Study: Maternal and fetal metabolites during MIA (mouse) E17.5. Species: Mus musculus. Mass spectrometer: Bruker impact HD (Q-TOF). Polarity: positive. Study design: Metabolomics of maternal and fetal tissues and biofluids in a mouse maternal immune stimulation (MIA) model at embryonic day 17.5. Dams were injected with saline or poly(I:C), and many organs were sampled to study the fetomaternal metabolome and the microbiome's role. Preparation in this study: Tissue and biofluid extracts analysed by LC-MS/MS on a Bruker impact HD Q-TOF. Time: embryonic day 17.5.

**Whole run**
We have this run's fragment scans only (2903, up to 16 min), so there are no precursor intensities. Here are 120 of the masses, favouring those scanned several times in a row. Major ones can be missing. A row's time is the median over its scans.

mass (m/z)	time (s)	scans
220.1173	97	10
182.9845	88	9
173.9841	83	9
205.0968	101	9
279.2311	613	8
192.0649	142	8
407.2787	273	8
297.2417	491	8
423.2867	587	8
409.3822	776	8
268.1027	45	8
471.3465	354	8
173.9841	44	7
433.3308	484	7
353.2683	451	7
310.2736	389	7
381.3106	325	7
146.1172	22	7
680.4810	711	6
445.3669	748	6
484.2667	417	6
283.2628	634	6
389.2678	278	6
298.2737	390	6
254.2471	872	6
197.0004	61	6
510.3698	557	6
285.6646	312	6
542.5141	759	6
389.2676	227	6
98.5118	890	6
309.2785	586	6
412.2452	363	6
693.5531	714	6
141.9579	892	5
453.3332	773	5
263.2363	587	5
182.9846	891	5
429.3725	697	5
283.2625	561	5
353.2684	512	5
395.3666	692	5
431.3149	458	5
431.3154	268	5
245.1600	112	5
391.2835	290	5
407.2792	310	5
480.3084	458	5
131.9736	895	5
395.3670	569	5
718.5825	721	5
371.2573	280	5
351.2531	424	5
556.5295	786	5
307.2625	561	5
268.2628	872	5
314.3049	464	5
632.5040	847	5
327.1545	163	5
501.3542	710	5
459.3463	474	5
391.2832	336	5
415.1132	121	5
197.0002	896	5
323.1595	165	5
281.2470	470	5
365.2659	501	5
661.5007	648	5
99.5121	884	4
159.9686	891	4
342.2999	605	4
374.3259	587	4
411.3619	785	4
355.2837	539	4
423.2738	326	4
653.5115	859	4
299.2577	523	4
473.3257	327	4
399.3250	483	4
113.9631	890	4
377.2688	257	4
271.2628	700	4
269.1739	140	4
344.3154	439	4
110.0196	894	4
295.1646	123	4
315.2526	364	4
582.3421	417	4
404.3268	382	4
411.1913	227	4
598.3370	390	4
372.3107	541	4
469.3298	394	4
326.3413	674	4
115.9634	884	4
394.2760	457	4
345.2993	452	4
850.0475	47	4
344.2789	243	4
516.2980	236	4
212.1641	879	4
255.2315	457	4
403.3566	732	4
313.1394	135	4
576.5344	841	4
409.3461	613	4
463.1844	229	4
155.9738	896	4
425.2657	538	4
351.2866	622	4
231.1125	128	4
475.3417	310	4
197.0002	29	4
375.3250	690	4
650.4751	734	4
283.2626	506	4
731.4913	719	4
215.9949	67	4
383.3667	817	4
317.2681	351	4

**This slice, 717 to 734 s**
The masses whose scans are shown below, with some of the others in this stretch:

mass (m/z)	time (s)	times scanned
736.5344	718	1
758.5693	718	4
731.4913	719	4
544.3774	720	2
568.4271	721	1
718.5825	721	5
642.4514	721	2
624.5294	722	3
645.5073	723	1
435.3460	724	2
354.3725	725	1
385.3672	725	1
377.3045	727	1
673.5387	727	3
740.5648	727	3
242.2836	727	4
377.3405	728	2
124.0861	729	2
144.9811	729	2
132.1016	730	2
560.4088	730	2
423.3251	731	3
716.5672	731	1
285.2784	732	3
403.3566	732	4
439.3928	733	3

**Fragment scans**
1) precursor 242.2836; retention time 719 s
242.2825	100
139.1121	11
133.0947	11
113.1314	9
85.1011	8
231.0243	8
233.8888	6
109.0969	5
Composition C16H36N+; not identified further.

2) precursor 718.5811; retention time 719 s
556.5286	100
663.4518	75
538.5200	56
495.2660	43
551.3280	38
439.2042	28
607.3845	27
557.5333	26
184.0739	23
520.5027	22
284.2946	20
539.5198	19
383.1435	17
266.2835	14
Likely the lipid HexCer 34:0;O3 (C40H79NO9, [M+H]+).

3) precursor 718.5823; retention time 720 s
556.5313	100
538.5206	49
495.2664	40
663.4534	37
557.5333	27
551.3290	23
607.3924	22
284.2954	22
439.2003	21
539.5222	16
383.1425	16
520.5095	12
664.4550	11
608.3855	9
Best ion formula, uncertain: C40H80NO9+. This scan alone may not settle the call.

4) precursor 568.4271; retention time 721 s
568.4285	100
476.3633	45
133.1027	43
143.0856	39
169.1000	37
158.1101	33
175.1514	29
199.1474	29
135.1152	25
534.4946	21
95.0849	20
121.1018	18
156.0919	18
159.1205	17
By mass alone: 169.1000 C13H13+, 143.0856 C11H11+, 95.0849 C7H11+. No formula scored well. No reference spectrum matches.

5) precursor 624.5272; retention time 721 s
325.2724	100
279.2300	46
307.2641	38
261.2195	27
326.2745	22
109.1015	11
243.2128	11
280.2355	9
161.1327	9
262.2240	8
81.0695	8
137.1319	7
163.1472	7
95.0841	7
By mass alone: 163.1472 C12H19+, 137.1319 C10H17+, 109.1015 C8H13+, 81.0695 C6H9+. No formula scored well. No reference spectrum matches.

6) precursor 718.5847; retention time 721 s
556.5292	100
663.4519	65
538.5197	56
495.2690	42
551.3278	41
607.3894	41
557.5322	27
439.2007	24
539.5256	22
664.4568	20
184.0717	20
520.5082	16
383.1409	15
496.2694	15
Likely the lipid HexCer 34:0;O3 (C40H79NO9, [M+H]+).

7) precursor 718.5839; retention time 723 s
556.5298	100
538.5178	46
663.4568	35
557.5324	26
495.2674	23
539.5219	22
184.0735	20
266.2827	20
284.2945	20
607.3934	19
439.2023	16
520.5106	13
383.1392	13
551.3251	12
Best ion formula, uncertain: C40H80NO9+. This scan alone may not settle the call.

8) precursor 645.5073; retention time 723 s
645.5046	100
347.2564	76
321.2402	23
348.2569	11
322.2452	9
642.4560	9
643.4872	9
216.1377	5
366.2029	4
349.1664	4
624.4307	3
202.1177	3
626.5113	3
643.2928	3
Best ion formula, uncertain: C38H70NaO6+.
Peak formulas, by exact mass: m/z 645.5046 C38H70NaO6+ precursor; m/z 347.2564 C22H35O3+
Chance of each structure for C38H70O6 [M+Na]+: 16% CCCCCCCCC1OC1CCCCCCCC(=O)OCCOC(=O)CCCCCCCC1OC1CCCCCCCC; 14% CCCCCCC(O)CC=CCCCCCCCC(=O)OCCOC(=O)CCCCCCCC=CCC(O)CCCCCC; 70% other

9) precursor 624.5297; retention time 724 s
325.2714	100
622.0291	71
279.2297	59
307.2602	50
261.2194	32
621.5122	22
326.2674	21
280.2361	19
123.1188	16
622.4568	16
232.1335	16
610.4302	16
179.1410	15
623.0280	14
No formula scored well. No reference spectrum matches.

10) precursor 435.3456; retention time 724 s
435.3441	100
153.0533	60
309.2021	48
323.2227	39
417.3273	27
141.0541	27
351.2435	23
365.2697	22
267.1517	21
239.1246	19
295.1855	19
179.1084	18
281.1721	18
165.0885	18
Composition C27H47O4+; not identified further. This scan alone may not settle the call.

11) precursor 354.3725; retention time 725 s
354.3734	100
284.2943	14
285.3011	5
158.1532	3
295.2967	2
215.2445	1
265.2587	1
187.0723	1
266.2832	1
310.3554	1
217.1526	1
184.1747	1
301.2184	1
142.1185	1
Ion C23H48NO+, likely [M+H]+ of C23H47NO; structure open.
Peak formulas, by exact mass: m/z 354.3734 C23H48NO+ precursor; m/z 284.2943 C18H38NO+ loss of C5H10; m/z 266.2832 C18H36N+ loss of C5H12O; m/z 158.1532 C9H20NO+
Chance of each structure for C23H47NO [M+H]+: 14% N-(3-methylbutyl)octadecanamide, CCCCCCCCCCCCCCCCCC(=O)NCCC(C)C; 12% amylamine-C18:0, CCCCCCCCCCCCCCCCCC(=O)NCCCCC; 74% other

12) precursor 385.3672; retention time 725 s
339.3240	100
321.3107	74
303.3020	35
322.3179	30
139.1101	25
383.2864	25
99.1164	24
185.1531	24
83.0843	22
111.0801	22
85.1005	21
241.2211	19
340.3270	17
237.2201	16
Best ion formula, uncertain: C24H49O3+.

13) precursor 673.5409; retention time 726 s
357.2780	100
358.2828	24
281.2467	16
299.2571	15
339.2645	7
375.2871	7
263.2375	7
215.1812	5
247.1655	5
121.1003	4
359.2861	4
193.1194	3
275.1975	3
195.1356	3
[M+H]+ of C42H72O6; a weak lead is CCCCCCCCC=CCCCCCCCC(=O)OC1CCC2(C)C(C1)CC(O)C1C2CC(O)C2(C)C(C(C)CCC(=O)O)CCC12 or something close to it. This scan alone may not settle the call.
Peak formulas, by exact mass: m/z 375.2871 C24H39O3+; m/z 357.2780 C24H37O2+; m/z 299.2571 C18H35O3+; m/z 281.2467 C18H33O2+

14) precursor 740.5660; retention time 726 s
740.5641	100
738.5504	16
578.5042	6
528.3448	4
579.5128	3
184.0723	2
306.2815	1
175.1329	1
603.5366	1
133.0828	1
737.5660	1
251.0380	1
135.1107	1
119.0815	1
Best ion formula, uncertain: C40H79NNaO9+. Another ion of the same compound would help confirm this.

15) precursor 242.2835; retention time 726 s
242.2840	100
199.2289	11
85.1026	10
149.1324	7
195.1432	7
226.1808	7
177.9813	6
Composition C16H36N+; not identified further.

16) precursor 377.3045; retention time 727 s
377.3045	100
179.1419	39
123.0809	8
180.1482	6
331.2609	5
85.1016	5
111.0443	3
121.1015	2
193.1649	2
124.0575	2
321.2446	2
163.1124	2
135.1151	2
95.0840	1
Best ion formula, uncertain: C24H41O3+.
Peak formulas, by exact mass: m/z 377.3045 C24H41O3+ precursor; m/z 331.2609 C22H35O2+ loss of C2H6O; m/z 179.1419 C12H19O+; m/z 123.0809 C8H11O+; m/z 121.1015 C9H13+; m/z 111.0443 C6H7O2+; m/z 85.1016 C6H13+

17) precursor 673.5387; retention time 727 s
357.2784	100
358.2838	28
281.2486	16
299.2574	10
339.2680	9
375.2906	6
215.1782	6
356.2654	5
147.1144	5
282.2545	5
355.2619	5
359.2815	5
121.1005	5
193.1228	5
[M+H]+ of C42H72O6; probably CCCCCCCCC=CCCCCCCCC(=O)OC1CCC2(C)C(C1)CC(O)C1C2CC(O)C2(C)C(C(C)CCC(=O)O)CCC12 or a near isomer. Likely class: Steroids and steroid derivatives.
Peak formulas, by exact mass: m/z 357.2784 C24H37O2+; m/z 355.2619 C24H35O2+; m/z 339.2680 C24H35O+; m/z 299.2574 C18H35O3+; m/z 215.1782 C16H23+; m/z 121.1005 C9H13+

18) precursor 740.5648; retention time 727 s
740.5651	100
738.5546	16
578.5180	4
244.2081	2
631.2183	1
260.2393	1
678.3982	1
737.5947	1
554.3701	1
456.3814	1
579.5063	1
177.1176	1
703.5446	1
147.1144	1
Best ion formula, uncertain: C40H79NNaO9+.

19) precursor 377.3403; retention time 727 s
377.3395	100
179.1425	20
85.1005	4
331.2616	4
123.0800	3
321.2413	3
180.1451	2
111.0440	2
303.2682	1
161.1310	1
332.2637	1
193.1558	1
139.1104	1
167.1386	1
Best ion formula, uncertain: C25H45O2+.
Peak formulas, by exact mass: m/z 377.3395 C25H45O2+ precursor; m/z 303.2682 C21H35O+ loss of C4H10O; m/z 179.1425 C12H19O+; m/z 161.1310 C12H17+; m/z 139.1104 C9H15O+; m/z 123.0800 C8H11O+; m/z 111.0440 C6H7O2+; m/z 85.1005 C6H13+
Chance of each structure for C25H44O2 [M+H]+: 11% 5-butyl-1-ethoxy-5-(2-undecoxyethenyl)cyclohexa-1,3-diene, CCCCCCCCCCCOC=CC1(CCCC)C=CC=C(OCC)C1; 9% 5-butyl-2-ethoxy-5-(2-undecoxyethenyl)cyclohexa-1,3-diene, CCCCCCCCCCCOC=CC1(CCCC)C=CC(OCC)=CC1; 80% other

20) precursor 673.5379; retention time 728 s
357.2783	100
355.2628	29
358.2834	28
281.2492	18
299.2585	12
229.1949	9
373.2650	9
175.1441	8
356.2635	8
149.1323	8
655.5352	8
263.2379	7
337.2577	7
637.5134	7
[M+H]+ of C42H72O6; probably CCCCCCCCC=CCCCCCCCC(=O)OC1CCC2(C)C(C1)CC(O)C1C2CC(O)C2(C)C(C(C)CCC(=O)O)CCC12 or a near isomer. Likely class: Steroids and steroid derivatives.
Peak formulas, by exact mass: m/z 637.5134 C42H69O4+ loss of 2 H2O; m/z 357.2783 C24H37O2+; m/z 355.2628 C24H35O2+; m/z 337.2577 C17H37O6+; m/z 229.1949 C17H25+; m/z 149.1323 C11H17+

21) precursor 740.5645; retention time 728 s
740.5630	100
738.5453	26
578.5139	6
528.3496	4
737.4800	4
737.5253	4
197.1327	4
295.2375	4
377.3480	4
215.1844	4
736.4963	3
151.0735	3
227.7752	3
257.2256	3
Best ion formula, uncertain: C40H79NNaO9+. Another ion of the same compound would help confirm this.

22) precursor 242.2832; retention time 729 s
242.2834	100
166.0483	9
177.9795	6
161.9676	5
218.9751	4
Best ion formula, uncertain: C16H36N+.

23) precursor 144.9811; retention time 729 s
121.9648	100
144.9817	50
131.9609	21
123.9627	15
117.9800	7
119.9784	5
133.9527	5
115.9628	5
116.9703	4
Reads as inorganic or metal-containing ion.

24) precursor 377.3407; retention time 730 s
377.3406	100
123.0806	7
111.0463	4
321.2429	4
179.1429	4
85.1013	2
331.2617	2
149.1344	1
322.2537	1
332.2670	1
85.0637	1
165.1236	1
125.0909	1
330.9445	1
Ion C25H45O2+, likely [M+H]+ of C25H44O2; structure open.

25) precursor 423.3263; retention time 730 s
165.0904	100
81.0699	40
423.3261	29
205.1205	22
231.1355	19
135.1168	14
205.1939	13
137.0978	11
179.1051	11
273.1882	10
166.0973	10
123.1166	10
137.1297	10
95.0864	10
Best ion formula, uncertain: C29H43O2+. Likely class: Prenol lipids.
Peak formulas, by exact mass: m/z 423.3261 C29H43O2+ precursor; m/z 205.1939 C15H25+; m/z 205.1205 C13H17O2+; m/z 179.1051 C11H15O2+; m/z 166.0973 C10H14O2+•; m/z 165.0904 C10H13O2+; m/z 135.1168 C10H15+; m/z 123.1166 C9H15+; m/z 81.0699 C6H9+
Chance of each structure: 25% Vatiquinone, CC(C)=CCCC(C)=CCCC(C)=CCCC(C)(O)CCC1=C(C)C(=O)C(C)=C(C)C1=O as [M+H-H2O]+; 17% CC(C)=CCCC(C)=CC=CC(C)=CCCC1(C)CCc2c(C)c(O)c(C)c(C)c2O1 as [M+H]+; 58% other

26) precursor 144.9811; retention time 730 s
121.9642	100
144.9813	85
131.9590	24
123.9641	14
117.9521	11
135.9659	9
Reads as inorganic or metal-containing ion.

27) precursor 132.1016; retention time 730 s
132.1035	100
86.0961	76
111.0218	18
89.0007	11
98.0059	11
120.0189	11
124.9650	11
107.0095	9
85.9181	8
Neutral losses: CH2O2 to 86.0961. By mass alone: 86.0961 C5H12N+. Candidate ion formulas, none certain: C6H14NO2+ 0.17. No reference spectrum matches.

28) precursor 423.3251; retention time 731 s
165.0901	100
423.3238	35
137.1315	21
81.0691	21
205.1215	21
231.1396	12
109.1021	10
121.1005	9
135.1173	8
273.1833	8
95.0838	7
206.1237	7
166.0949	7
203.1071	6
Best ion formula, uncertain: C29H43O2+. Likely class: Prenol lipids.
Peak formulas, by exact mass: m/z 423.3238 C29H43O2+ precursor; m/z 273.1833 C18H25O2+; m/z 205.1215 C13H17O2+; m/z 165.0901 C10H13O2+; m/z 137.1315 C10H17+; m/z 121.1005 C9H13+; m/z 81.0691 C6H9+
Chance of each structure: 25% Vatiquinone, CC(C)=CCCC(C)=CCCC(C)=CCCC(C)(O)CCC1=C(C)C(=O)C(C)=C(C)C1=O as [M+H-H2O]+; 17% CC(C)=CCCC(C)=CC=CC(C)=CCCC1(C)CCc2c(C)c(O)c(C)c(C)c2O1 as [M+H]+; 58% other

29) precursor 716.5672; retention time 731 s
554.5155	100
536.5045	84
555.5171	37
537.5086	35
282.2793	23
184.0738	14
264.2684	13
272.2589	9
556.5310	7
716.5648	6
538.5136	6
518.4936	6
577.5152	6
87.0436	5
Composition C40H78NO9+; not identified further. This scan alone may not settle the call.

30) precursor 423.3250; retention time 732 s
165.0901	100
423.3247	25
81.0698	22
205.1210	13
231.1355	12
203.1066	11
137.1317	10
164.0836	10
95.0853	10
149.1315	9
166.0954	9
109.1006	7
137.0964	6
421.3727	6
Best ion formula, uncertain: C29H43O2+. Likely class: Prenol lipids.
Peak formulas, by exact mass: m/z 423.3247 C29H43O2+ precursor; m/z 205.1210 C13H17O2+; m/z 203.1066 C13H15O2+; m/z 165.0901 C10H13O2+; m/z 149.1315 C11H17+; m/z 137.1317 C10H17+; m/z 137.0964 C9H13O+; m/z 109.1006 C8H13+; m/z 95.0853 C7H11+; m/z 81.0698 C6H9+
Chance of each structure: 25% Vatiquinone, CC(C)=CCCC(C)=CCCC(C)=CCCC(C)(O)CCC1=C(C)C(=O)C(C)=C(C)C1=O as [M+H-H2O]+; 17% CC(C)=CCCC(C)=CC=CC(C)=CCCC1(C)CCc2c(C)c(O)c(C)c(C)c2O1 as [M+H]+; 58% other

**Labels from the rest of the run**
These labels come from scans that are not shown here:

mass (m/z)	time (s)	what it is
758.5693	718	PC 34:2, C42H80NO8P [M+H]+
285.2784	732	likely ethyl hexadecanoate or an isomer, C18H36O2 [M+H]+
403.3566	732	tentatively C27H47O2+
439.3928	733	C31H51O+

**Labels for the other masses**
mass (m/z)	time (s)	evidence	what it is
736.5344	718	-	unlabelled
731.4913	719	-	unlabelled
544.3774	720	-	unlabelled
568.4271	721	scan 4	unlabelled
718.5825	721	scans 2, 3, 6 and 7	likely HexCer 34:0;O3, C40H79NO9 [M+H]+
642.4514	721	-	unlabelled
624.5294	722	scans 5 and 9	unlabelled
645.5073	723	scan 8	tentatively C38H70NaO6+
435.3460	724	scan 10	probably C27H47O4+
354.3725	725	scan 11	probably C23H47NO [M+H]+
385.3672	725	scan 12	tentatively C24H49O3+
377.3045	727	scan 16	tentatively C24H41O3+
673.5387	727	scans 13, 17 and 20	likely CCCCCCCCC=CCCCCCCCC(=O)OC1CCC2(C)C(C1)CC(O)C1C2CC(O)C2(C)C(C(C)CCC(=O)O)CCC12 or an isomer, C42H72O6 [M+H]+
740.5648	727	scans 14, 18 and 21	tentatively C40H79NNaO9+
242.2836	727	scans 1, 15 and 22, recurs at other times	probably C16H36N+ (perhaps background, or a peak's tail)
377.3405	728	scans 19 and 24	probably C25H44O2 [M+H]+
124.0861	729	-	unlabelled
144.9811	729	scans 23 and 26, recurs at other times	probably an inorganic or metal-containing ion (perhaps background, or a peak's tail)
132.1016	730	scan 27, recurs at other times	unlabelled (perhaps background, or a peak's tail)
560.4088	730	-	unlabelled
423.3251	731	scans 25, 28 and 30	tentatively C29H43O2+
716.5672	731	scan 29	probably C40H78NO9+